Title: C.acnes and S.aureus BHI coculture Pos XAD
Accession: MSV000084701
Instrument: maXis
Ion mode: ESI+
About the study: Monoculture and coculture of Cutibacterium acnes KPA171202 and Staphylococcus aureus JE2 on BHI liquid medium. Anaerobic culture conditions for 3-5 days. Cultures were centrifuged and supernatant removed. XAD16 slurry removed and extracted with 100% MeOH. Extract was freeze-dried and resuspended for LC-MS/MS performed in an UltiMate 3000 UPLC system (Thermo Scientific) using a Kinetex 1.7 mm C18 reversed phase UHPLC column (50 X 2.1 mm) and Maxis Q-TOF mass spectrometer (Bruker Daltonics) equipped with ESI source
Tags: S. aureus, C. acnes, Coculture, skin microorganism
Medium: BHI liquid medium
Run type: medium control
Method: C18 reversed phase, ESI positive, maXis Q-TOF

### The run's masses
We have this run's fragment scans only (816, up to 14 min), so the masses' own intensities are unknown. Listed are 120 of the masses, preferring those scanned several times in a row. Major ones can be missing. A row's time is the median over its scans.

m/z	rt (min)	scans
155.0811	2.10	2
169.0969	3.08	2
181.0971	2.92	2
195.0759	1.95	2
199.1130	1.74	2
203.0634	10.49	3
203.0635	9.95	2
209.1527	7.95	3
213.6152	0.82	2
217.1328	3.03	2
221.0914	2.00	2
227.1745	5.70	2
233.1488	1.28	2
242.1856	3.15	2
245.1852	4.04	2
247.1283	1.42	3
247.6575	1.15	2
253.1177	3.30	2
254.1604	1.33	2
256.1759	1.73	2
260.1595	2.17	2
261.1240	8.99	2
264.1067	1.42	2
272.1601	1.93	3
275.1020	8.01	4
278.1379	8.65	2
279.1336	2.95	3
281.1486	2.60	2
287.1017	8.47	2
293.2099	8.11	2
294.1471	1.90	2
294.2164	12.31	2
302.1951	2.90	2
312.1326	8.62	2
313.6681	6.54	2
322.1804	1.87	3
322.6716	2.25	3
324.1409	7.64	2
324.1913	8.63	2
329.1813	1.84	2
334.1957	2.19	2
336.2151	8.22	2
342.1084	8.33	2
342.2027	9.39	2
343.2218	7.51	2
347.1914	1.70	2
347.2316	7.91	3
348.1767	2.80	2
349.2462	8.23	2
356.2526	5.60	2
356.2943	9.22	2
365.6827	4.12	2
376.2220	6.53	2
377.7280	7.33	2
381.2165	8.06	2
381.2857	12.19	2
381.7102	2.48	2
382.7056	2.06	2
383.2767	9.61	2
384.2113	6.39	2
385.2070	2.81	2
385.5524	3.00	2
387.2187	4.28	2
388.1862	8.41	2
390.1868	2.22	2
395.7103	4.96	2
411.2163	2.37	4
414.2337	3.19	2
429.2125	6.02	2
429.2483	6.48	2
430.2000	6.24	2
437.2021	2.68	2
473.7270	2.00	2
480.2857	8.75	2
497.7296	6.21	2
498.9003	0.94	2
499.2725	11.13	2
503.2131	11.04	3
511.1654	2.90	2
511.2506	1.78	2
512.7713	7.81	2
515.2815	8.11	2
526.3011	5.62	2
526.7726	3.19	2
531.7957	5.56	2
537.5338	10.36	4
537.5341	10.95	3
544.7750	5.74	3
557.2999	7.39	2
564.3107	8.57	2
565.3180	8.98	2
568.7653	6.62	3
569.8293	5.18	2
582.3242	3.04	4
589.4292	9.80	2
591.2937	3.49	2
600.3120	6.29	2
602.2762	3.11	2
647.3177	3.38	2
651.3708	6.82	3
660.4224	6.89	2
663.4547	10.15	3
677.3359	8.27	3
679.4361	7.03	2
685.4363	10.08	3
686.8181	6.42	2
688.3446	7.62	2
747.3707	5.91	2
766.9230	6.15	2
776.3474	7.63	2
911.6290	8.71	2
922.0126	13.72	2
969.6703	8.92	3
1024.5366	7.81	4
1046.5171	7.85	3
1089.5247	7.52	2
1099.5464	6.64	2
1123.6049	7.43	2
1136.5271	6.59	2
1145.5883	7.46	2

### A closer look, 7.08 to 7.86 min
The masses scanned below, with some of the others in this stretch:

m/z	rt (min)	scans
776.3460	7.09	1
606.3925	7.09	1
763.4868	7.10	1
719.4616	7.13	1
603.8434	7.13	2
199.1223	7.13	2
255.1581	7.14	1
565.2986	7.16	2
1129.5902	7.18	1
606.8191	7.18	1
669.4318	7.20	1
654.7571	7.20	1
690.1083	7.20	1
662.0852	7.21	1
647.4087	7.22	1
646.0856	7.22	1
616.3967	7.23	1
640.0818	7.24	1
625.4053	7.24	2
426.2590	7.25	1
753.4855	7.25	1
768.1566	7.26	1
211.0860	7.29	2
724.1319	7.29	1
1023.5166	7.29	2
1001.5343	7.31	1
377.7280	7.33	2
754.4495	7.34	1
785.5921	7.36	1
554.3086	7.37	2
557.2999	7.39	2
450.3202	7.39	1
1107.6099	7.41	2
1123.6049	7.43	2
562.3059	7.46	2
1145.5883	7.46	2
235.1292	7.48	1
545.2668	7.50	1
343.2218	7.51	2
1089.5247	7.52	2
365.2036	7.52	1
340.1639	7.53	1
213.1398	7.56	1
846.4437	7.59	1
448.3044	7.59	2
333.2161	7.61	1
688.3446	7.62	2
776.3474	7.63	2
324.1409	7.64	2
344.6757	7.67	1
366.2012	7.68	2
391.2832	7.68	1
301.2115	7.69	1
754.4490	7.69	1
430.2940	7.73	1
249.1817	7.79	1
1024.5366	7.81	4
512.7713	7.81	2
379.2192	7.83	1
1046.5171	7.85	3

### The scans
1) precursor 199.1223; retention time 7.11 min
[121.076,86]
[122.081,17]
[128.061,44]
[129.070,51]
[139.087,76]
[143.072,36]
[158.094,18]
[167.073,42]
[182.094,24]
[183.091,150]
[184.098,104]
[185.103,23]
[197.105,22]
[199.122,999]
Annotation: Ion C13H15N2+, likely [M+H]+ of C13H14N2; structure open. A better scan would help confirm this.
Annotated peaks: m/z 121.076 C7H9N2+ (C6H6 lost); m/z 128.061 C10H8+•; m/z 129.070 C10H9+ (C3H6N2 lost); m/z 143.072 C10H9N+•; m/z 167.073 C12H9N+•; m/z 183.091 C12H11N2+ (CH4 lost); m/z 199.122 precursor

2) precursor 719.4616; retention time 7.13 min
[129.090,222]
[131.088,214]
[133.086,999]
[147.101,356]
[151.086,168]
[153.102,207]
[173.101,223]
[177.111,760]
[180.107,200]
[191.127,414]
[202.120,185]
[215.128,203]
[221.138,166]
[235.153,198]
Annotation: By mass alone: 133.086 C6H13O3+. Often a marker: 133.086 (polyethylene glycol unit); isomers are possible. No formula scored well. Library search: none.

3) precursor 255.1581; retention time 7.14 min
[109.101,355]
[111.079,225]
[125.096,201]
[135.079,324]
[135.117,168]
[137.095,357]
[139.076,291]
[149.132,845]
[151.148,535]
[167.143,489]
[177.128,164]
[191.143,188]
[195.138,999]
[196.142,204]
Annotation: Ion C14H23O4+, likely [M+H]+ of C14H22O4; structure open.
Annotated peaks: m/z 109.101 C8H13+; m/z 125.096 C8H13O+; m/z 135.117 C10H15+; m/z 139.076 C8H11O2+; m/z 149.132 C11H17+; m/z 151.148 C11H19+; m/z 167.143 C11H19O+ (C3H4O3 lost); m/z 177.128 C12H17O+ (C2H6O3 lost); m/z 191.143 C13H19O+ (CH2O2 + H2O lost); m/z 195.138 C12H19O2+ (C2H4O2 lost)

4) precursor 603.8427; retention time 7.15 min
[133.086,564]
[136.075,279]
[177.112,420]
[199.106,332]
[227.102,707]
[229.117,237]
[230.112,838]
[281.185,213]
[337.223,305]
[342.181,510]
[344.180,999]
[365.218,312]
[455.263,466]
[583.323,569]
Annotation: No formula scored well. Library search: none.

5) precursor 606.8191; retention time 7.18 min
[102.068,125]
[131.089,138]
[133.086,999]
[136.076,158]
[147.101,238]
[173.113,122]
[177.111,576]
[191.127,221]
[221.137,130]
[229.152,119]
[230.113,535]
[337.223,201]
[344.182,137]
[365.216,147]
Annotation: By mass alone: 147.101 C7H15O3+, 133.086 C6H13O3+. Often a marker: 133.086 (polyethylene glycol unit); isomers are possible. No formula scored well. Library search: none.

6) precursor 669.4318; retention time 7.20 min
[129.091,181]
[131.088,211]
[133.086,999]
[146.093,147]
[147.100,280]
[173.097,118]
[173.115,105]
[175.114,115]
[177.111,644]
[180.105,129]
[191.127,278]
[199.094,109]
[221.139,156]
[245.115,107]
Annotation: No formula scored well. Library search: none.

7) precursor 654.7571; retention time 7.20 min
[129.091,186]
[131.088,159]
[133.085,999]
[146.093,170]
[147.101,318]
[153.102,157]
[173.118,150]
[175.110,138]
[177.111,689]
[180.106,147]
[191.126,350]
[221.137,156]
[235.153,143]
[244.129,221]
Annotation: By mass alone: 173.118 C9H17O3+, 147.101 C7H15O3+, 129.091 C7H13O2+. No formula scored well. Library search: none.

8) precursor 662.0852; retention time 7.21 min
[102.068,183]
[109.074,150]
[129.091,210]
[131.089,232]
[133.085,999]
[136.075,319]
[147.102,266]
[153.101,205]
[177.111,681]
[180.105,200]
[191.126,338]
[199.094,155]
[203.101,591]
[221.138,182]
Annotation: By mass alone: 147.102 C7H15O3+, 129.091 C7H13O2+. No formula scored well. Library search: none.

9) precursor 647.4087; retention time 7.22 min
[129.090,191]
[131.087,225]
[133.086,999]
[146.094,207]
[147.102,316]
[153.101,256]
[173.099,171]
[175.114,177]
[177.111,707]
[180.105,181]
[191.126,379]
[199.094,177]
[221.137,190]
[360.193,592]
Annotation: By mass alone: 147.102 C7H15O3+. No formula scored well. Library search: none.

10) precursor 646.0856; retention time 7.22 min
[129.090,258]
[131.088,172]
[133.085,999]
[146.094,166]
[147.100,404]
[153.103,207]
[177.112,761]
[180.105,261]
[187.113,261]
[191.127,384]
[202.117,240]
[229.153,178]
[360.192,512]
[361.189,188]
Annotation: By mass alone: 153.103 C8H13N2O+. No formula scored well. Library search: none.

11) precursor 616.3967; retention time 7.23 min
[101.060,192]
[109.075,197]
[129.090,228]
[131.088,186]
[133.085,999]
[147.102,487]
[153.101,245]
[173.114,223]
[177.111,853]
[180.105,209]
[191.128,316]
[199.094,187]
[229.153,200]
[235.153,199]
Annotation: By mass alone: 147.102 C7H15O3+, 109.075 C6H9N2+, 101.060 C5H9O2+. No formula scored well. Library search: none.

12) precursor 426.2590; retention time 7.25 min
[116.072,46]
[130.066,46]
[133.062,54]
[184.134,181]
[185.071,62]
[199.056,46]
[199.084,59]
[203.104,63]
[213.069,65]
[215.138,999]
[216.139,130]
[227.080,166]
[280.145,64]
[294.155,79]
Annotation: Best ion formula, uncertain: C21H36N3O6+. A better scan would help confirm this.
Annotated peaks: m/z 185.071 C11H9N2O+; m/z 213.069 C17H9+; m/z 215.138 C10H19N2O3+; m/z 227.080 C13H11N2O2+

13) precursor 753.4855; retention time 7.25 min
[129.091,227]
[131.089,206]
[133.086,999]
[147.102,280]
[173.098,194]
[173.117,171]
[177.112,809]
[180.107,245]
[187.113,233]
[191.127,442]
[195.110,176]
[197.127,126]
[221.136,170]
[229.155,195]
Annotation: By mass alone: 173.117 C9H17O3+, 133.086 C6H13O3+. Often a marker: 133.086 (polyethylene glycol unit); isomers are possible. No formula scored well. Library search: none.

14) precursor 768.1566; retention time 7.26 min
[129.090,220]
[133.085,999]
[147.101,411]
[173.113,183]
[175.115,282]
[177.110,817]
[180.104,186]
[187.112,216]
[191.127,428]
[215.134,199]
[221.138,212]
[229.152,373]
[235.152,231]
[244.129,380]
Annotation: By mass alone: 147.101 C7H15O3+. No formula scored well. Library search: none.

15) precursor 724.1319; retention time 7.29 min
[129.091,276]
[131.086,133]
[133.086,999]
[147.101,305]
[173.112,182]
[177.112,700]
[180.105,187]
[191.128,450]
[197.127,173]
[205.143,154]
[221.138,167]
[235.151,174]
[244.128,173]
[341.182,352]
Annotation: By mass alone: 147.101 C7H15O3+, 133.086 C6H13O3+, 131.086 C10H11+, 129.091 C7H13O2+. Often a marker: 133.086 (polyethylene glycol unit); isomers are possible. No formula scored well. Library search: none.

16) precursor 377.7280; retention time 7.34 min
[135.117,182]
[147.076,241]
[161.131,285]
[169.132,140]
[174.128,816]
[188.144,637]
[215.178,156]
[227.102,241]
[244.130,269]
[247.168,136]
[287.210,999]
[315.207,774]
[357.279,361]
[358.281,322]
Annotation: By mass alone: 174.128 C12H16N+, 161.131 C12H17+, 147.076 C5H11N2O3+, 135.117 C10H15+. No formula scored well. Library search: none.

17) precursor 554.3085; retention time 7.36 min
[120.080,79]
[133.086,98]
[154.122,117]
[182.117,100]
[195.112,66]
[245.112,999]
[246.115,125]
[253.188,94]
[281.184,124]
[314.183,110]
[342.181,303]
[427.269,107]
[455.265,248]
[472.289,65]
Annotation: By mass alone: 133.086 C6H13O3+, 120.080 C8H10N+. No formula scored well. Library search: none.

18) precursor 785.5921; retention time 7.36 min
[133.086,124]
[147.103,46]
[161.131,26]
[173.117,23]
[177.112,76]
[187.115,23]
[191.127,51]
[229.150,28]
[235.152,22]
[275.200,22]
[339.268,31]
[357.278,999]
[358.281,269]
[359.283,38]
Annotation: The ion is C48H81O8+. A better scan would help confirm this.
Annotated peaks: m/z 191.127 C9H19O4+; m/z 357.278 C24H37O2+

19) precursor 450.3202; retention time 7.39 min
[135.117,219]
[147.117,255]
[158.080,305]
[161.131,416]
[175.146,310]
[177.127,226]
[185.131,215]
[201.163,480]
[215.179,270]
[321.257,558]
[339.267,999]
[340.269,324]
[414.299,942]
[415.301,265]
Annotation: Tentatively Glycoursodeoxycholic acid, CC(CCC(=O)NCC(=O)O)C1CCC2C3C(O)CC4CC(O)CCC4(C)C3CCC12C (C26H43NO5, [M+H]+). Likely class: Steroids and steroid derivatives.
Possible structures for C26H43NO5 [M+H]+ (probability): Glycoursodeoxycholic acid, CC(CCC(=O)NCC(=O)O)C1CCC2C3C(O)CC4CC(O)CCC4(C)C3CCC12C (53%); glycodeoxycholic acid, CC(CCC(=O)NCC(=O)O)C1CCC2C3CCC4CC(O)CCC4(C)C3CC(O)C12C (3%); not listed (44%)
Annotated peaks: m/z 135.117 C10H15+; m/z 147.117 C11H15+; m/z 158.080 C7H12NO3+; m/z 161.131 C12H17+; m/z 177.127 C12H17O+; m/z 201.163 C15H21+; m/z 215.179 C16H23+; m/z 321.257 C24H33+; m/z 339.267 C24H35O+; m/z 414.299 C26H40NO3+ (2 H2O lost)

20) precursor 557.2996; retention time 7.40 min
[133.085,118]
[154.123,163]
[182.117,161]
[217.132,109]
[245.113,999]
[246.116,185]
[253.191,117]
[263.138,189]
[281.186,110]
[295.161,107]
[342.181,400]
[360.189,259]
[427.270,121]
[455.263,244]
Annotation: Ion C29H41N4O7+, likely [M+H]+ of C29H40N4O7; structure open. A better scan would help confirm this.
Annotated peaks: m/z 154.123 C9H16NO+; m/z 182.117 C10H16NO2+; m/z 217.132 C13H17N2O+; m/z 245.113 C10H17N2O5+; m/z 253.191 C14H25N2O2+; m/z 263.138 C14H19N2O3+; m/z 281.186 C15H25N2O3+; m/z 295.161 C10H23N4O6+; m/z 342.181 C19H24N3O3+; m/z 360.189 C19H26N3O4+; m/z 455.263 C25H35N4O4+

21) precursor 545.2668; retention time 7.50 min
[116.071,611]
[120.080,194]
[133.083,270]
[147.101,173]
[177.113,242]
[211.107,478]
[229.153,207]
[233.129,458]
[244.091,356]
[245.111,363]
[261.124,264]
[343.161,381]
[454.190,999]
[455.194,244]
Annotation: By mass alone: 120.080 C8H10N+. Often a marker: 120.080 (phenylalanine immonium); isomers are possible. No formula scored well. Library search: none.

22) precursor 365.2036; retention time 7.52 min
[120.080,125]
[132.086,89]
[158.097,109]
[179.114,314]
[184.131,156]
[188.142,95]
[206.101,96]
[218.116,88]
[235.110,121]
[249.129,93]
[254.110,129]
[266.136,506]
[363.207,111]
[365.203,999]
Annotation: By mass alone: 120.080 C8H10N+. Often a marker: 120.080 (phenylalanine immonium); isomers are possible. No formula scored well. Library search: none.

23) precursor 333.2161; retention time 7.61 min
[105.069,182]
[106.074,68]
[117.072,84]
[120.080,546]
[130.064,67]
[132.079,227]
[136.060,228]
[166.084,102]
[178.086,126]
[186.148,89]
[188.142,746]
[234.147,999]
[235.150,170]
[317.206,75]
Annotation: Ion C19H29N2O3+, likely [M+H]+ of C19H28N2O3; structure open. A better scan would help confirm this.
Possible structures for C19H28N2O3 [M+H]+ (probability): CC(C)CC(NC(Cc1ccccc1)C(=O)O)C(=O)N1CCCC1 (in silico) (11%); not listed (89%)
Annotated peaks: m/z 105.069 C8H9+; m/z 120.080 C8H10N+; m/z 130.064 C9H8N+; m/z 132.079 C9H10N+; m/z 178.086 C10H12NO2+; m/z 186.148 C10H20NO2+; m/z 188.142 C13H18N+; m/z 234.147 C14H20NO2+ (C5H9NO lost)

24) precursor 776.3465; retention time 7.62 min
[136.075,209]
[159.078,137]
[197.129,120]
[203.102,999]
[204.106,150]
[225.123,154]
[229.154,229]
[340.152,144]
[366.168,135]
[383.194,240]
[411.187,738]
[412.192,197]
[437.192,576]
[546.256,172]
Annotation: Ion C35H50N7O13+, likely [M+H]+ of C35H49N7O13; structure open.
Annotated peaks: m/z 136.075 C8H10NO+; m/z 159.078 C9H9N3+•; m/z 203.102 C8H15N2O4+; m/z 225.123 C11H17N2O3+; m/z 229.154 C11H21N2O3+

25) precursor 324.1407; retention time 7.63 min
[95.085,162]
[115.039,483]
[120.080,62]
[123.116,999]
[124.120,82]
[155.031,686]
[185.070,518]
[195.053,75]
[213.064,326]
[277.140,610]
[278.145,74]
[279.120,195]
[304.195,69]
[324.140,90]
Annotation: Ion C14H23NNaO6+, likely [M+Na]+ of C14H23NO6; structure open.
Annotated peaks: m/z 95.085 C7H11+; m/z 115.039 C5H7O3+; m/z 120.080 C8H10N+; m/z 123.116 C9H15+; m/z 155.031 C5H8NaO4+; m/z 279.120 C13H20NaO5+ (CH3NO lost); m/z 324.140 precursor

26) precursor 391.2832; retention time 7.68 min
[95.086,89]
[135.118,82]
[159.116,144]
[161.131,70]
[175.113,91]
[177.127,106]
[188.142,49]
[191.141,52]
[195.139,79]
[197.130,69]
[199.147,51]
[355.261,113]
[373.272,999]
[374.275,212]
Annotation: Tentatively CC(CCC(=O)O)C1CCC2C3CC(=O)C4CC(O)CCC4(C)C3CCC12C or a related isomer (C24H38O4, [M+H]+).
Possible structures for C24H38O4 [M+H]+ (probability): CC(CCC(=O)O)C1CCC2C3CC(=O)C4CC(O)CCC4(C)C3CCC12C (27%); 3a,7k-chenodeoxy-cholic-acid, CC(CCC(=O)O)C1CCC2C3C(=O)CC4CC(O)CCC4(C)C3CCC12C (6%); 3beta-Hydroxy-11-oxo-5beta-cholan-24-oic Acid, CC(CCC(=O)O)C1CCC2C3CCC4CC(O)CCC4(C)C3C(=O)CC12C (4%); not listed (63%)
Annotated peaks: m/z 159.116 C12H15+; m/z 161.131 C12H17+; m/z 177.127 C12H17O+; m/z 191.141 C13H19O+; m/z 195.139 C12H19O2+; m/z 199.147 C15H19+; m/z 355.261 C24H35O2+ (2 H2O lost); m/z 373.272 C24H37O3+ (H2O lost)

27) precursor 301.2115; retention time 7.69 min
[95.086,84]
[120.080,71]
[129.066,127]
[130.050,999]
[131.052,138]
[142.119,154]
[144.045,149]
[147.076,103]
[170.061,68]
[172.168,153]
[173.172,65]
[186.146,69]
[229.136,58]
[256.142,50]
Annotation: Ion C15H29N2O4+, likely [M+H]+ of C15H28N2O4; structure open. A better scan would help confirm this.
Possible structures for C15H28N2O4 [M+H]+ (probability): Gln-C10:0, CCCCCCCCCC(=O)NC(CCC(N)=O)C(=O)O (39%); not listed (61%)
Annotated peaks: m/z 95.086 C7H11+; m/z 120.080 C8H10N+; m/z 129.066 C5H9N2O2+; m/z 130.050 C5H8NO3+; m/z 147.076 C5H11N2O3+; m/z 172.168 C10H22NO+

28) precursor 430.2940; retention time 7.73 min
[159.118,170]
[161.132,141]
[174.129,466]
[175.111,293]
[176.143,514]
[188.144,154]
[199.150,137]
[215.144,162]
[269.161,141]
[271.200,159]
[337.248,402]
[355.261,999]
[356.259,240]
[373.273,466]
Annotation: Best ion formula, uncertain: C26H40NO4+.
Annotated peaks: m/z 161.132 C12H17+; m/z 175.111 C12H15O+; m/z 176.143 C12H18N+; m/z 215.144 C15H19O+; m/z 269.161 C14H23NO4+•; m/z 355.261 C24H35O2+ (C2H5NO2 lost); m/z 356.259 C23H34NO2+ (C3H6O2 lost); m/z 373.273 C24H37O3+ (C2H3NO lost)

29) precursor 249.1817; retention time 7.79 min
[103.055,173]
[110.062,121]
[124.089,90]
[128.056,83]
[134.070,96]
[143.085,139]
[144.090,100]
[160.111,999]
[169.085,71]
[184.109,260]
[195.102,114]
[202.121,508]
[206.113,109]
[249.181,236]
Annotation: By mass alone: 134.070 C7H8N3+. Formula candidates: C12H21N6+ 0.09. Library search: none.

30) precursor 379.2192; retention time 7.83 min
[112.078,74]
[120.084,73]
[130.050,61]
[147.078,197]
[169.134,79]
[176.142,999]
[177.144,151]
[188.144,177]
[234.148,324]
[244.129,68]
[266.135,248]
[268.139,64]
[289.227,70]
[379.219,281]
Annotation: By mass alone: 169.134 C9H17N2O+, 130.050 C5H8NO3+. No formula scored well. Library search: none.

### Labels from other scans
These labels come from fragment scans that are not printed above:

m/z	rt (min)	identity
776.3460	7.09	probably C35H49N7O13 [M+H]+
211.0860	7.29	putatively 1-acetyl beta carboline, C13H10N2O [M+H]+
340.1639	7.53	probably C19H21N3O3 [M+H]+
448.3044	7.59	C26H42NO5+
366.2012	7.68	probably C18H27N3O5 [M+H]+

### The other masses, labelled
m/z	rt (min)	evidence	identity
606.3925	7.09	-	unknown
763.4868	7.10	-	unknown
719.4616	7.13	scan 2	unknown
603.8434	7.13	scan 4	unknown
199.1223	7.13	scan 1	probably C13H14N2 [M+H]+
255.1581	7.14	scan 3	probably C14H22O4 [M+H]+
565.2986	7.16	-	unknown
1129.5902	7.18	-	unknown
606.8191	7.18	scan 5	unknown
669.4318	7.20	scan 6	unknown
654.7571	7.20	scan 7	unknown
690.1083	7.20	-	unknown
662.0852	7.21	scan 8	unknown
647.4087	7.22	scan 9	unknown
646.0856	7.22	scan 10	unknown
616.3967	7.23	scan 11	unknown
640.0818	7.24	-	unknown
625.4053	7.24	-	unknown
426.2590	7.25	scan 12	tentatively C21H36N3O6+
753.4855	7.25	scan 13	unknown
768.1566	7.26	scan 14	unknown
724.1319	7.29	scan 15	unknown
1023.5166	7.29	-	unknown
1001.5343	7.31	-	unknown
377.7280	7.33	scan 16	unknown
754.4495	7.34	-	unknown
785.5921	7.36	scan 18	probably C48H81O8+
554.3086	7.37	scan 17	unknown
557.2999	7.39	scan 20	probably C29H40N4O7 [M+H]+
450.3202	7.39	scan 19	tentatively Glycoursodeoxycholic acid, C26H43NO5 [M+H]+
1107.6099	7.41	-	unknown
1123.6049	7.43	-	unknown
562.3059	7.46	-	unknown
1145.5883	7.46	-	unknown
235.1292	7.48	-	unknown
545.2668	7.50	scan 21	unknown
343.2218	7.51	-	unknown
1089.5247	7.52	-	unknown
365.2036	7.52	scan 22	unknown
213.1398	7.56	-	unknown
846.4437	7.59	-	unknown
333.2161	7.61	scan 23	probably C19H28N2O3 [M+H]+
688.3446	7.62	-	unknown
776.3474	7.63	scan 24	probably C35H49N7O13 [M+H]+
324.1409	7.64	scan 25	probably C14H23NO6 [M+Na]+
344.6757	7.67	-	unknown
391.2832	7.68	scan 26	tentatively CC(CCC(=O)O)C1CCC2C3CC(=O)C4CC(O)CCC4(C)C3CCC12C or an isomer, C24H38O4 [M+H]+
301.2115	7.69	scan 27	probably C15H28N2O4 [M+H]+
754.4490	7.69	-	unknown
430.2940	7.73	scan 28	tentatively C26H40NO4+
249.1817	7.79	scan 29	unknown
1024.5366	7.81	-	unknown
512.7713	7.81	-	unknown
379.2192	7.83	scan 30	unknown
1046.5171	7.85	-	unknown